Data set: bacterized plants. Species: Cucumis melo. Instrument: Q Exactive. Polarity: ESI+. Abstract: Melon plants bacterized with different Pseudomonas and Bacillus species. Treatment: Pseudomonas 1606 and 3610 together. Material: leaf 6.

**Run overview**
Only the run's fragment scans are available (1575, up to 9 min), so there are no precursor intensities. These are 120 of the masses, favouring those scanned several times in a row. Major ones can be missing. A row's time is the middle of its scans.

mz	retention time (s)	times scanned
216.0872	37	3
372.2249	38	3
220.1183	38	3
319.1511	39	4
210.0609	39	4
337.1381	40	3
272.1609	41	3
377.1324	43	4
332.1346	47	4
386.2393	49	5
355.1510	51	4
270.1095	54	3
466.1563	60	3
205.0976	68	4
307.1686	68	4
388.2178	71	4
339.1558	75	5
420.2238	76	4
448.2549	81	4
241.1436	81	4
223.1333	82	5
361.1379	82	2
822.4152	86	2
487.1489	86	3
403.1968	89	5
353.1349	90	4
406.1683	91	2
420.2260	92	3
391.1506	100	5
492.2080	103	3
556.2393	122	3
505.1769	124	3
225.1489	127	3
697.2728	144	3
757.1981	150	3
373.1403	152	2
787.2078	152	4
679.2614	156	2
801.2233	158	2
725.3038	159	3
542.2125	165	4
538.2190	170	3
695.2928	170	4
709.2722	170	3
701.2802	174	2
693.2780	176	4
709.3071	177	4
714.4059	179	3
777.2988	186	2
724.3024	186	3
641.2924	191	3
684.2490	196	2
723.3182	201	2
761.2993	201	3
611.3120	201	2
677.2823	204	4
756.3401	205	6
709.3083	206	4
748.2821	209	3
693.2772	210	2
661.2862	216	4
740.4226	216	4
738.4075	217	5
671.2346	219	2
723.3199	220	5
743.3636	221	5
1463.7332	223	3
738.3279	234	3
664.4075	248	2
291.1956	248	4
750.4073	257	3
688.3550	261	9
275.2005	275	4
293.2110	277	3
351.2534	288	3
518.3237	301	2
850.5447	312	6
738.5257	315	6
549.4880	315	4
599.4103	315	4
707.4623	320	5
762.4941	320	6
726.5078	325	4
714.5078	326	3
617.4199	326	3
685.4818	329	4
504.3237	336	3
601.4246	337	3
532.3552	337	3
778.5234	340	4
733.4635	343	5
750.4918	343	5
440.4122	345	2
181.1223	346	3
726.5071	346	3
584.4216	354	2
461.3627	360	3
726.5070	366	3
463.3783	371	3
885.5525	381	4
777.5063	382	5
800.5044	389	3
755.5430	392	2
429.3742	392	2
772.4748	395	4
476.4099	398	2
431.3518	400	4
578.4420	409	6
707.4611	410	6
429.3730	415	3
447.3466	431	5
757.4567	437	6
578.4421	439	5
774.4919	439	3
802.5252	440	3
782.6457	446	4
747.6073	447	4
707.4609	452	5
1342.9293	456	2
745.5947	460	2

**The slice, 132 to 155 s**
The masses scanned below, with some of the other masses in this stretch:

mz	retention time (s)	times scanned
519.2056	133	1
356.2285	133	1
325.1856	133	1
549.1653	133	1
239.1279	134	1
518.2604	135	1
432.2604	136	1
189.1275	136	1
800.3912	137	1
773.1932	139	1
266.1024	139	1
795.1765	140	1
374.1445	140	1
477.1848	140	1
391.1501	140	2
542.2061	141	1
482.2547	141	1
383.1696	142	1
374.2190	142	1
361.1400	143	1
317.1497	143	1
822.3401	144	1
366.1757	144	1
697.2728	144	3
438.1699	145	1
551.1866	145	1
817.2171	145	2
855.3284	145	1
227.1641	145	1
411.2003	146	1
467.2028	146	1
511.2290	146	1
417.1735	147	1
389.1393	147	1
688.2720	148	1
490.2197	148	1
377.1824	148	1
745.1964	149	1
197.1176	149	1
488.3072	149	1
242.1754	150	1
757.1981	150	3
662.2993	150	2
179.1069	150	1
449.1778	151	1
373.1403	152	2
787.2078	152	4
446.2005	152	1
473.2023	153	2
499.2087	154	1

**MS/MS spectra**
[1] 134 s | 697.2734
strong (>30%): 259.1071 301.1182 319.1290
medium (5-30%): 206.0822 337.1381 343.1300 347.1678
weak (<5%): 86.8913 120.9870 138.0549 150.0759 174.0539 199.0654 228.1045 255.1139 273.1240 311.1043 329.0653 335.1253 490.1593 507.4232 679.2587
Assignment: Candidate ion formulas, none certain: C37H42N2NaO10+ 0.17.

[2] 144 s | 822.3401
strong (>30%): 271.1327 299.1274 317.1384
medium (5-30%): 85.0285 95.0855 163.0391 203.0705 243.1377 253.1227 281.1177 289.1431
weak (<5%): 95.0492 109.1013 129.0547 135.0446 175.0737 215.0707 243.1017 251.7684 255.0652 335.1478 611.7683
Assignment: Low-mass fragments fit 95.0855 C7H11+, 85.0285 C4H5O2+.

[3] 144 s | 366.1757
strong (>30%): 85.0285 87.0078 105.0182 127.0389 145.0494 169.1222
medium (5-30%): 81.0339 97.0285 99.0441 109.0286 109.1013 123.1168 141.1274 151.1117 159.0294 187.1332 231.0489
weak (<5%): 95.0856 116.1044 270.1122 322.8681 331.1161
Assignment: [M+NH4]+ of C15H24O9; a weak lead is CCC=CCCOC1OC(COC(=O)CC(=O)O)C(O)C(O)C1O or something close to it. Confidence 0.50.
Possible structures for C15H24O9 [M+NH4]+ (probability): CCC=CCCOC1OC(COC(=O)CC(=O)O)C(O)C(O)C1O: 0.43; something else: 0.57
Peaks: m/z 187.1332 C10H19O3+ loss of C5H9NO6; m/z 169.1222 C10H17O2+ loss of C5H11NO7; m/z 159.0294 C6H7O5+; m/z 151.1117 C10H15O+; m/z 145.0494 C6H9O4+; m/z 141.1274 C9H17O+; m/z 127.0389 C6H7O3+; m/z 123.1168 C9H15+; m/z 109.1013 C8H13+; m/z 109.0286 C6H5O2+; m/z 105.0182 C3H5O4+; m/z 99.0441 C5H7O2+; m/z 97.0285 C5H5O2+; m/z 95.0856 C7H11+; m/z 87.0078 C3H3O3+; m/z 85.0285 C4H5O2+; m/z 81.0339 C5H5O+

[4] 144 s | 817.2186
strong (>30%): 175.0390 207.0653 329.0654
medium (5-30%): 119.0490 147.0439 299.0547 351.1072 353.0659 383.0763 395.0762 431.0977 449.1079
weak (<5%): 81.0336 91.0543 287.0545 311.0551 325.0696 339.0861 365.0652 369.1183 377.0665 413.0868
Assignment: [M+H]+ of C38H40O20; a weak lead is 7-O-(6-sinapoylglucosyl)isoorientin, COc1cc(C=CC(=O)OCC2OC(Oc3cc4oc(-c5ccc(O)c(O)c5)cc(=O)c4c(O)c3C3OC(CO)C(O)C(O)C3O)C(O)C(O)C2O)cc(OC)c1O or something close to it. Confidence 0.53. Class: Flavonoids.
Possible structures for C38H40O20 [M+H]+ (probability): 7-O-(6-sinapoylglucosyl)isoorientin, COc1cc(C=CC(=O)OCC2OC(Oc3cc4oc(-c5ccc(O)c(O)c5)cc(=O)c4c(O)c3C3OC(CO)C(O)C(O)C3O)C(O)C(O)C2O)cc(OC)c1O: 0.27; something else: 0.73
Peaks: m/z 449.1079 C21H21O11+; m/z 431.0977 C21H19O10+; m/z 413.0868 C21H17O9+; m/z 395.0762 C21H15O8+; m/z 383.0763 C20H15O8+; m/z 353.0659 C19H13O7+; m/z 351.1072 C17H19O8+; m/z 329.0654 C17H13O7+; m/z 299.0547 C16H11O6+; m/z 207.0653 C11H11O4+; m/z 175.0390 C10H7O3+; m/z 147.0439 C9H7O2+; m/z 119.0490 C8H7O+

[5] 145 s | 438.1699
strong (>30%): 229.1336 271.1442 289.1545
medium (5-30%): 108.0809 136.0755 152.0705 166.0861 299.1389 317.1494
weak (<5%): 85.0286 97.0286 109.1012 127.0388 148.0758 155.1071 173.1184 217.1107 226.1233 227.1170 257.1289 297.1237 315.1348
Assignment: Candidate ion formulas, none certain: C20H28N3O6S+ 0.75. If right, neutral C20H27N3O6S, [M+H]+. Under C20H28N3O6S+: fragment formulas: 317.1494 C17H21N2O4+, 299.1389 C17H19N2O3+, 289.1545 C16H21N2O3+, 271.1442 C16H19N2O2+, 229.1336 C14H17N2O+, 226.1233 C15H16NO+, 166.0861 C9H12NO2+, 155.1071 C9H15O2+, 152.0705 C8H10NO2+, 136.0755 C8H10NO+, 109.1012 C8H13+, 108.0809 C7H10N+.

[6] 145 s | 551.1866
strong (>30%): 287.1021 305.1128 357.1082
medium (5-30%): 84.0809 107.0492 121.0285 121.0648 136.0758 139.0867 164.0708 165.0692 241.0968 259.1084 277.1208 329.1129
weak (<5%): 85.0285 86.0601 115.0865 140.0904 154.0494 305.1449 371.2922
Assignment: Ion C25H31N2O12+, likely [M+H]+ of C25H30N2O12; structure open. Confidence 0.84.
Peaks: m/z 357.1082 C18H17N2O6+ loss of C7H14O6; m/z 329.1129 C17H17N2O5+; m/z 305.1128 C15H17N2O5+; m/z 287.1021 C15H15N2O4+; m/z 259.1084 C14H15N2O3+; m/z 241.0968 C14H13N2O2+; m/z 165.0692 C13H9+; m/z 164.0708 C9H10NO2+; m/z 139.0867 C7H11N2O+; m/z 136.0758 C8H10NO+; m/z 121.0648 C8H9O+; m/z 121.0285 C7H5O2+; m/z 115.0865 C5H11N2O+; m/z 107.0492 C7H7O+; m/z 85.0285 C4H5O2+; m/z 84.0809 C5H10N+

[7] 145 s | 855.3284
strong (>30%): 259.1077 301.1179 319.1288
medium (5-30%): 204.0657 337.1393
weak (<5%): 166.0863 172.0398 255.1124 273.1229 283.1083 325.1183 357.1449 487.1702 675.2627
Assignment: Best ion formula, uncertain: C41H51N4O16+. Confidence 0.77.
Peaks: m/z 357.1449 C19H21N2O5+; m/z 337.1393 C16H21N2O6+; m/z 325.1183 C18H17N2O4+; m/z 319.1288 C16H19N2O5+; m/z 301.1179 C16H17N2O4+; m/z 259.1077 C14H15N2O3+; m/z 204.0657 C11H10NO3+

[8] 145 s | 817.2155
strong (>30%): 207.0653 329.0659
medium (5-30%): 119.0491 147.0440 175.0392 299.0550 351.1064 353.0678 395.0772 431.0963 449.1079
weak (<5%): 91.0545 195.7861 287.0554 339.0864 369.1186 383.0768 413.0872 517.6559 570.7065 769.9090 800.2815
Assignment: [M+H]+ of C38H40O20; a weak lead is 7-O-(6-sinapoylglucosyl)isoorientin, COc1cc(C=CC(=O)OCC2OC(Oc3cc4oc(-c5ccc(O)c(O)c5)cc(=O)c4c(O)c3C3OC(CO)C(O)C(O)C3O)C(O)C(O)C2O)cc(OC)c1O or something close to it. Confidence 0.53. Class: Flavonoids.
Possible structures for C38H40O20 [M+H]+ (probability): 7-O-(6-sinapoylglucosyl)isoorientin, COc1cc(C=CC(=O)OCC2OC(Oc3cc4oc(-c5ccc(O)c(O)c5)cc(=O)c4c(O)c3C3OC(CO)C(O)C(O)C3O)C(O)C(O)C2O)cc(OC)c1O: 0.27; something else: 0.73
Peaks: m/z 449.1079 C21H21O11+; m/z 431.0963 C21H19O10+; m/z 395.0772 C21H15O8+; m/z 383.0768 C20H15O8+; m/z 351.1064 C17H19O8+; m/z 329.0659 C17H13O7+; m/z 299.0550 C16H11O6+; m/z 207.0653 C11H11O4+; m/z 175.0392 C10H7O3+; m/z 147.0440 C9H7O2+; m/z 119.0491 C8H7O+

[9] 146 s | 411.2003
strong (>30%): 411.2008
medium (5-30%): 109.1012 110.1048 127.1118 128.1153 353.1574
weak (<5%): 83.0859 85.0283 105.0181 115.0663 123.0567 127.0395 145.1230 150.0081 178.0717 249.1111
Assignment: Best ion formula, uncertain: C19H32NaO8+. This scan alone may not settle the call. Confidence 0.74.
Peaks: m/z 411.2008 precursor; m/z 353.1574 C16H26NaO7+ loss of C3H6O; m/z 145.1230 C8H17O2+; m/z 127.1118 C8H15O+; m/z 127.0395 C6H7O3+; m/z 109.1012 C8H13+; m/z 105.0181 C3H5O4+; m/z 85.0283 C4H5O2+; m/z 83.0859 C6H11+

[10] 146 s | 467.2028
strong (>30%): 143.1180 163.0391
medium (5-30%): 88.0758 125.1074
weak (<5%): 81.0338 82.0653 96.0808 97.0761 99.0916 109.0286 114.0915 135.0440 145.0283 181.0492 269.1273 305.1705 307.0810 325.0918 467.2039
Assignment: Best ion formula, uncertain: C22H31N2O9+. Confidence 0.68.
Peaks: m/z 467.2039 precursor; m/z 163.0391 C9H7O3+; m/z 143.1180 C7H15N2O+; m/z 125.1074 C7H13N2+; m/z 88.0758 C4H10NO+

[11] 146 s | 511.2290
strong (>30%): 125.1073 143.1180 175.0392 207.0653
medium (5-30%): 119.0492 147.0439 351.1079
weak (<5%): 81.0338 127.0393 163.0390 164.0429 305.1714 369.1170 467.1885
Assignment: Ion C24H35N2O10+, likely [M+H]+ of C24H34N2O10; structure open. Confidence 0.92.
Peaks: m/z 351.1079 C17H19O8+ loss of C7H16N2O2; m/z 207.0653 C11H11O4+; m/z 175.0392 C10H7O3+; m/z 163.0390 C9H7O3+; m/z 147.0439 C9H7O2+; m/z 143.1180 C7H15N2O+; m/z 125.1073 C7H13N2+; m/z 119.0492 C8H7O+

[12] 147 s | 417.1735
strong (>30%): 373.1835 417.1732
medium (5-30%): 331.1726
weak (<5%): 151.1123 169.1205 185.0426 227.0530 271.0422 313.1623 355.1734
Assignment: Ion C17H30NaO10+, likely [M+Na]+ of C17H30O10; structure open. Confidence 0.98. Class: Fatty Acyls.
Peaks: m/z 417.1732 precursor; m/z 373.1835 C16H30NaO8+ loss of CO2; m/z 355.1734 C16H28NaO7+ loss of CH2O3; m/z 331.1726 C14H28NaO7+ loss of C3H2O3; m/z 271.0422 C9H12NaO8+ loss of C8H18O2; m/z 227.0530 C8H12NaO6+ loss of C9H18O4; m/z 169.1205 C8H18NaO2+

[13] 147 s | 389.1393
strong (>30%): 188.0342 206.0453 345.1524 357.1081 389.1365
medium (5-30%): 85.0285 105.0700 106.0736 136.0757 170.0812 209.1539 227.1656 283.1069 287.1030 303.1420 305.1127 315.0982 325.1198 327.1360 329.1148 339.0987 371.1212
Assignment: Low-mass fragments fit 170.0812 C8H12NO3+, 136.0757 C8H10NO+, 105.0700 C8H9+, 85.0285 C4H5O2+.

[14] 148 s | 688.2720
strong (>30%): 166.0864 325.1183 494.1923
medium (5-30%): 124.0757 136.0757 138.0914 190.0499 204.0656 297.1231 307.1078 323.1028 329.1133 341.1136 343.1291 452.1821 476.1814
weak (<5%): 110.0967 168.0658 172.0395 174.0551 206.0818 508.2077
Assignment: Ion C33H42N3O13+, likely [M+H]+ of C33H41N3O13; structure open. Confidence 0.72.
Peaks: m/z 508.2077 C27H30N3O7+ loss of C6H12O6; m/z 494.1923 C26H28N3O7+ loss of C7H14O6; m/z 476.1814 C26H26N3O6+; m/z 452.1821 C24H26N3O6+; m/z 343.1291 C18H19N2O5+; m/z 341.1136 C18H17N2O5+; m/z 329.1133 C17H17N2O5+; m/z 325.1183 C18H17N2O4+; m/z 323.1028 C18H15N2O4+; m/z 307.1078 C18H15N2O3+; m/z 297.1231 C17H17N2O3+; m/z 206.0818 C11H12NO3+; m/z 204.0656 C11H10NO3+; m/z 190.0499 C10H8NO3+; m/z 172.0395 C10H6NO2+; m/z 168.0658 C8H10NO3+; m/z 166.0864 C9H12NO2+; m/z 138.0914 C8H12NO+; m/z 136.0757 C8H10NO+; m/z 124.0757 C7H10NO+; m/z 110.0967 C7H12N+

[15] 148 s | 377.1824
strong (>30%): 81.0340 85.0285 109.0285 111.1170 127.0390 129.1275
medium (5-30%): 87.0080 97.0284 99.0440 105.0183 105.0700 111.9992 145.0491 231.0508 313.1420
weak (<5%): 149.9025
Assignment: Candidate ion formulas, none certain: C18H25N4O5+ 0.63. If right, neutral C18H24N4O5, [M+H]+. Under C18H25N4O5+: fragment formulas: 231.0508 C10H7N4O3+, 145.0491 C6H9O4+, 129.1275 C8H17O+, 127.0390 C6H7O3+, 111.1170 C8H15+, 109.0285 C6H5O2+, 105.0700 C8H9+, 105.0183 C3H5O4+, 99.0440 C5H7O2+, 97.0284 C5H5O2+, 87.0080 C3H3O3+, 85.0285 C4H5O2+, 81.0340 C5H5O+.

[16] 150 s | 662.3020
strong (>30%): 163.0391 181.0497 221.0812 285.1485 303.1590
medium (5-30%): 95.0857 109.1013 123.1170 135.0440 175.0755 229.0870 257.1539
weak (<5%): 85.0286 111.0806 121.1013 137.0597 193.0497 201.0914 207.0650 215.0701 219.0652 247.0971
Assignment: Candidate ion formulas, none certain: C30H48NO15+ 0.76. If right, neutral C30H44O15, [M+NH4]+. Under C30H48NO15+: peaks explained: 303.1590 C18H23O4+, 285.1485 C18H21O3+, 257.1539 C17H21O2+, 229.0870 C14H13O3+, 221.0812 C12H13O4+, 219.0652 C12H11O4+, 207.0650 C11H11O4+, 201.0914 C13H13O2+, 181.0497 C9H9O4+, 175.0755 C11H11O2+, 163.0391 C9H7O3+, 135.0440 C8H7O2+, 123.1170 C9H15+, 121.1013 C9H13+, 111.0806 C7H11O+, 109.1013 C8H13+, 95.0857 C7H11+.

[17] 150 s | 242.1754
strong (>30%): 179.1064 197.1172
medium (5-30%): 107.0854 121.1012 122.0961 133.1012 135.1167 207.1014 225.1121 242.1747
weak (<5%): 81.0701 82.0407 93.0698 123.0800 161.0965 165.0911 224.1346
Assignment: Ion C13H24NO3+, likely [M+NH4]+ of C13H20O3; structure open. Confidence 0.74.
Peaks: m/z 242.1747 precursor; m/z 197.1172 C11H17O3+ loss of C2H7N; m/z 179.1064 C11H15O2+; m/z 165.0911 C10H13O2+; m/z 161.0965 C11H13O+; m/z 135.1167 C10H15+ loss of C3H9NO3; m/z 133.1012 C10H13+; m/z 123.0800 C8H11O+ loss of C5H13NO2; m/z 121.1012 C9H13+ loss of C4H11NO3; m/z 107.0854 C8H11+ loss of C5H13NO3; m/z 93.0698 C7H9+ loss of C6H15NO3

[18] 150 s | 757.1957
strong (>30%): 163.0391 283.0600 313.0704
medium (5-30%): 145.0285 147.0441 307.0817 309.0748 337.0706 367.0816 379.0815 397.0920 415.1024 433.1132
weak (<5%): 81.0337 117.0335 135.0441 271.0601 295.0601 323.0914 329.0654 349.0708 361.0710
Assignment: [M+H]+ of C36H36O18; a weak lead is O=C(C=Cc1ccc(O)c(O)c1)OCC1OC(OC2C(c3c(O)cc4oc(-c5ccc(O)cc5)cc(=O)c4c3O)OC(CO)C(O)C2O)C(O)C(O)C1O or something close to it. Confidence 0.53. Class: Flavonoids.
Possible structures for C36H36O18 [M+H]+ (probability): O=C(C=Cc1ccc(O)c(O)c1)OCC1OC(OC2C(c3c(O)cc4oc(-c5ccc(O)cc5)cc(=O)c4c3O)OC(CO)C(O)C2O)C(O)C(O)C1O: 0.23; Isovitexin 7-O-(6'''-caffeoyl)-glucopyranoside, O=C(C=Cc1ccc(O)c(O)c1)OCC1OC(Oc2cc3oc(-c4ccc(O)cc4)cc(=O)c3c(O)c2C2OC(CO)C(O)C(O)C2O)C(O)C(O)C1O: 0.08; something else: 0.69
Peaks: m/z 433.1132 C21H21O10+; m/z 415.1024 C21H19O9+; m/z 397.0920 C21H17O8+; m/z 379.0815 C21H15O7+; m/z 367.0816 C20H15O7+; m/z 361.0710 C21H13O6+; m/z 349.0708 C20H13O6+; m/z 337.0706 C19H13O6+; m/z 323.0914 C19H15O5+; m/z 313.0704 C17H13O6+; m/z 309.0748 C18H13O5+; m/z 307.0817 C15H15O7+; m/z 283.0600 C16H11O5+; m/z 271.0601 C15H11O5+; m/z 163.0391 C9H7O3+; m/z 147.0441 C9H7O2+; m/z 145.0285 C9H5O2+; m/z 135.0441 C8H7O2+

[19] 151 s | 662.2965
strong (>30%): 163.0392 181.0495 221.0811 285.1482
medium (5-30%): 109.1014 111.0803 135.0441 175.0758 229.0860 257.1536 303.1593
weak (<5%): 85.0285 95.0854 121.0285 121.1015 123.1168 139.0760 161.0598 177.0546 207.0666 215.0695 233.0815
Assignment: Best ion formula, uncertain: C37H44NO10+. Confidence 0.58.
Peaks: m/z 303.1593 C18H23O4+; m/z 285.1482 C18H21O3+; m/z 257.1536 C17H21O2+; m/z 229.0860 C14H13O3+; m/z 221.0811 C12H13O4+; m/z 181.0495 C9H9O4+; m/z 175.0758 C11H11O2+; m/z 163.0392 C9H7O3+; m/z 135.0441 C8H7O2+; m/z 111.0803 C7H11O+; m/z 109.1014 C8H13+

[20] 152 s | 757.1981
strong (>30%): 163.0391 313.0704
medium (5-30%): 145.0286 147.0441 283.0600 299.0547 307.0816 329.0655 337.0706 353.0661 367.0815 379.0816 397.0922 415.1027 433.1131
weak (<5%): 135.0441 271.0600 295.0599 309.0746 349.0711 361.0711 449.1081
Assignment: [M+H]+ of C36H36O18; a weak lead is O=C(C=Cc1ccc(O)c(O)c1)OCC1OC(OC2C(c3c(O)cc4oc(-c5ccc(O)cc5)cc(=O)c4c3O)OC(CO)C(O)C2O)C(O)C(O)C1O or something close to it. Confidence 0.53. Class: Flavonoids.
Possible structures for C36H36O18 [M+H]+ (probability): O=C(C=Cc1ccc(O)c(O)c1)OCC1OC(OC2C(c3c(O)cc4oc(-c5ccc(O)cc5)cc(=O)c4c3O)OC(CO)C(O)C2O)C(O)C(O)C1O: 0.23; Isovitexin 7-O-(6'''-caffeoyl)-glucopyranoside, O=C(C=Cc1ccc(O)c(O)c1)OCC1OC(Oc2cc3oc(-c4ccc(O)cc4)cc(=O)c3c(O)c2C2OC(CO)C(O)C(O)C2O)C(O)C(O)C1O: 0.08; something else: 0.69
Peaks: m/z 433.1131 C21H21O10+; m/z 415.1027 C21H19O9+; m/z 397.0922 C21H17O8+; m/z 379.0816 C21H15O7+; m/z 367.0815 C20H15O7+; m/z 353.0661 C19H13O7+; m/z 349.0711 C20H13O6+; m/z 337.0706 C19H13O6+; m/z 329.0655 C17H13O7+; m/z 313.0704 C17H13O6+; m/z 307.0816 C15H15O7+; m/z 299.0547 C16H11O6+; m/z 283.0600 C16H11O5+; m/z 271.0600 C15H11O5+; m/z 163.0391 C9H7O3+; m/z 147.0441 C9H7O2+; m/z 145.0286 C9H5O2+

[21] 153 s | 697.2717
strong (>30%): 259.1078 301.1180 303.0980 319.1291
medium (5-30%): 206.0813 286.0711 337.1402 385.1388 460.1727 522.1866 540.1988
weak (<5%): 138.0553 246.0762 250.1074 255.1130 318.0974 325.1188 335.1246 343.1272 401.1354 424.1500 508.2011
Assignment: Candidate ion formulas, none certain: C34H41N4O12+ 0.10.

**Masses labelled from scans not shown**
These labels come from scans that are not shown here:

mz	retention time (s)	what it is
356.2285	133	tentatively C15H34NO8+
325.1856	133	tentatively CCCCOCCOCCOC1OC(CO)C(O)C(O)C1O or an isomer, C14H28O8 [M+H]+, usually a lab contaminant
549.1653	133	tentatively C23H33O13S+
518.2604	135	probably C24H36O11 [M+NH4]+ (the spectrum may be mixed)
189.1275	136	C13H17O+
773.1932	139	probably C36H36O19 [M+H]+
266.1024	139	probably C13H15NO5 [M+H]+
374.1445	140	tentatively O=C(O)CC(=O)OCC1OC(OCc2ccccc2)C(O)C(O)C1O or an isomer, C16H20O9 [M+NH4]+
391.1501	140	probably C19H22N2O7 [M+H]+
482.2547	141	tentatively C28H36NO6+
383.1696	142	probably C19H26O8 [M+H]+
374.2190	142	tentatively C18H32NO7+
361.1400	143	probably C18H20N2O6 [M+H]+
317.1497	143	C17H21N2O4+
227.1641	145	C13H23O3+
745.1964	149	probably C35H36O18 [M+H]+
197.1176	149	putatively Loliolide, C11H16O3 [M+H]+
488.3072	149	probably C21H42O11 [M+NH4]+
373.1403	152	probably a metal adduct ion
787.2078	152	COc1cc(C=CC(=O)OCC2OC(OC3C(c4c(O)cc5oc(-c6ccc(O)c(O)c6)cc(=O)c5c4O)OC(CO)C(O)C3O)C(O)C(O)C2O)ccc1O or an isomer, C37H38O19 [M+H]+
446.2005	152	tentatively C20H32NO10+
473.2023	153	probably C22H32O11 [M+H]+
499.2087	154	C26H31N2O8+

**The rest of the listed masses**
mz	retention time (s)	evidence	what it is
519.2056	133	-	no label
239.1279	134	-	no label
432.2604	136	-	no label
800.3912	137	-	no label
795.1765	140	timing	probably [M+Na]+ of the molecule that gives 773.1932 (C36H36O19)
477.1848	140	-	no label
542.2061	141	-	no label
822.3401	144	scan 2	no label
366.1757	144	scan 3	tentatively CCC=CCCOC1OC(COC(=O)CC(=O)O)C(O)C(O)C1O or an isomer, C15H24O9 [M+NH4]+
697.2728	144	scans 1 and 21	no label
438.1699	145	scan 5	no label
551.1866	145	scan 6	probably C25H30N2O12 [M+H]+
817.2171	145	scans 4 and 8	tentatively 7-O-(6-sinapoylglucosyl)isoorientin or an isomer, C38H40O20 [M+H]+
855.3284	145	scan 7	tentatively C41H51N4O16+
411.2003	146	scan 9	tentatively C19H32NaO8+
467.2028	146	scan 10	tentatively C22H31N2O9+
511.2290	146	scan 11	probably C24H34N2O10 [M+H]+
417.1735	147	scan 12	probably C17H30O10 [M+Na]+
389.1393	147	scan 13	no label
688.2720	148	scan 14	probably C33H41N3O13 [M+H]+
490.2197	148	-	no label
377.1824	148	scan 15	no label
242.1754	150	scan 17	probably C13H20O3 [M+NH4]+
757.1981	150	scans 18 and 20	tentatively O=C(C=Cc1ccc(O)c(O)c1)OCC1OC(OC2C(c3c(O)cc4oc(-c5ccc(O)cc5)cc(=O)c4c3O)OC(CO)C(O)C2O)C(O)C(O)C1O or an isomer, C36H36O18 [M+H]+
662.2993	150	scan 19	tentatively C37H44NO10+
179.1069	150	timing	probably [M+H-H2O]+ of the molecule that gives 197.1176 (putatively Loliolide)
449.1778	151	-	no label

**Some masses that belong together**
- At 139 s, 2 masses probably come from one molecule, C36H36O19: 773.1932 [M+H]+ and 795.1765 [M+Na]+.
- At 149 s, 2 masses probably come from one molecule, putatively Loliolide (C11H16O3): 197.1176 [M+H]+ and 179.1069 [M+H-H2O]+.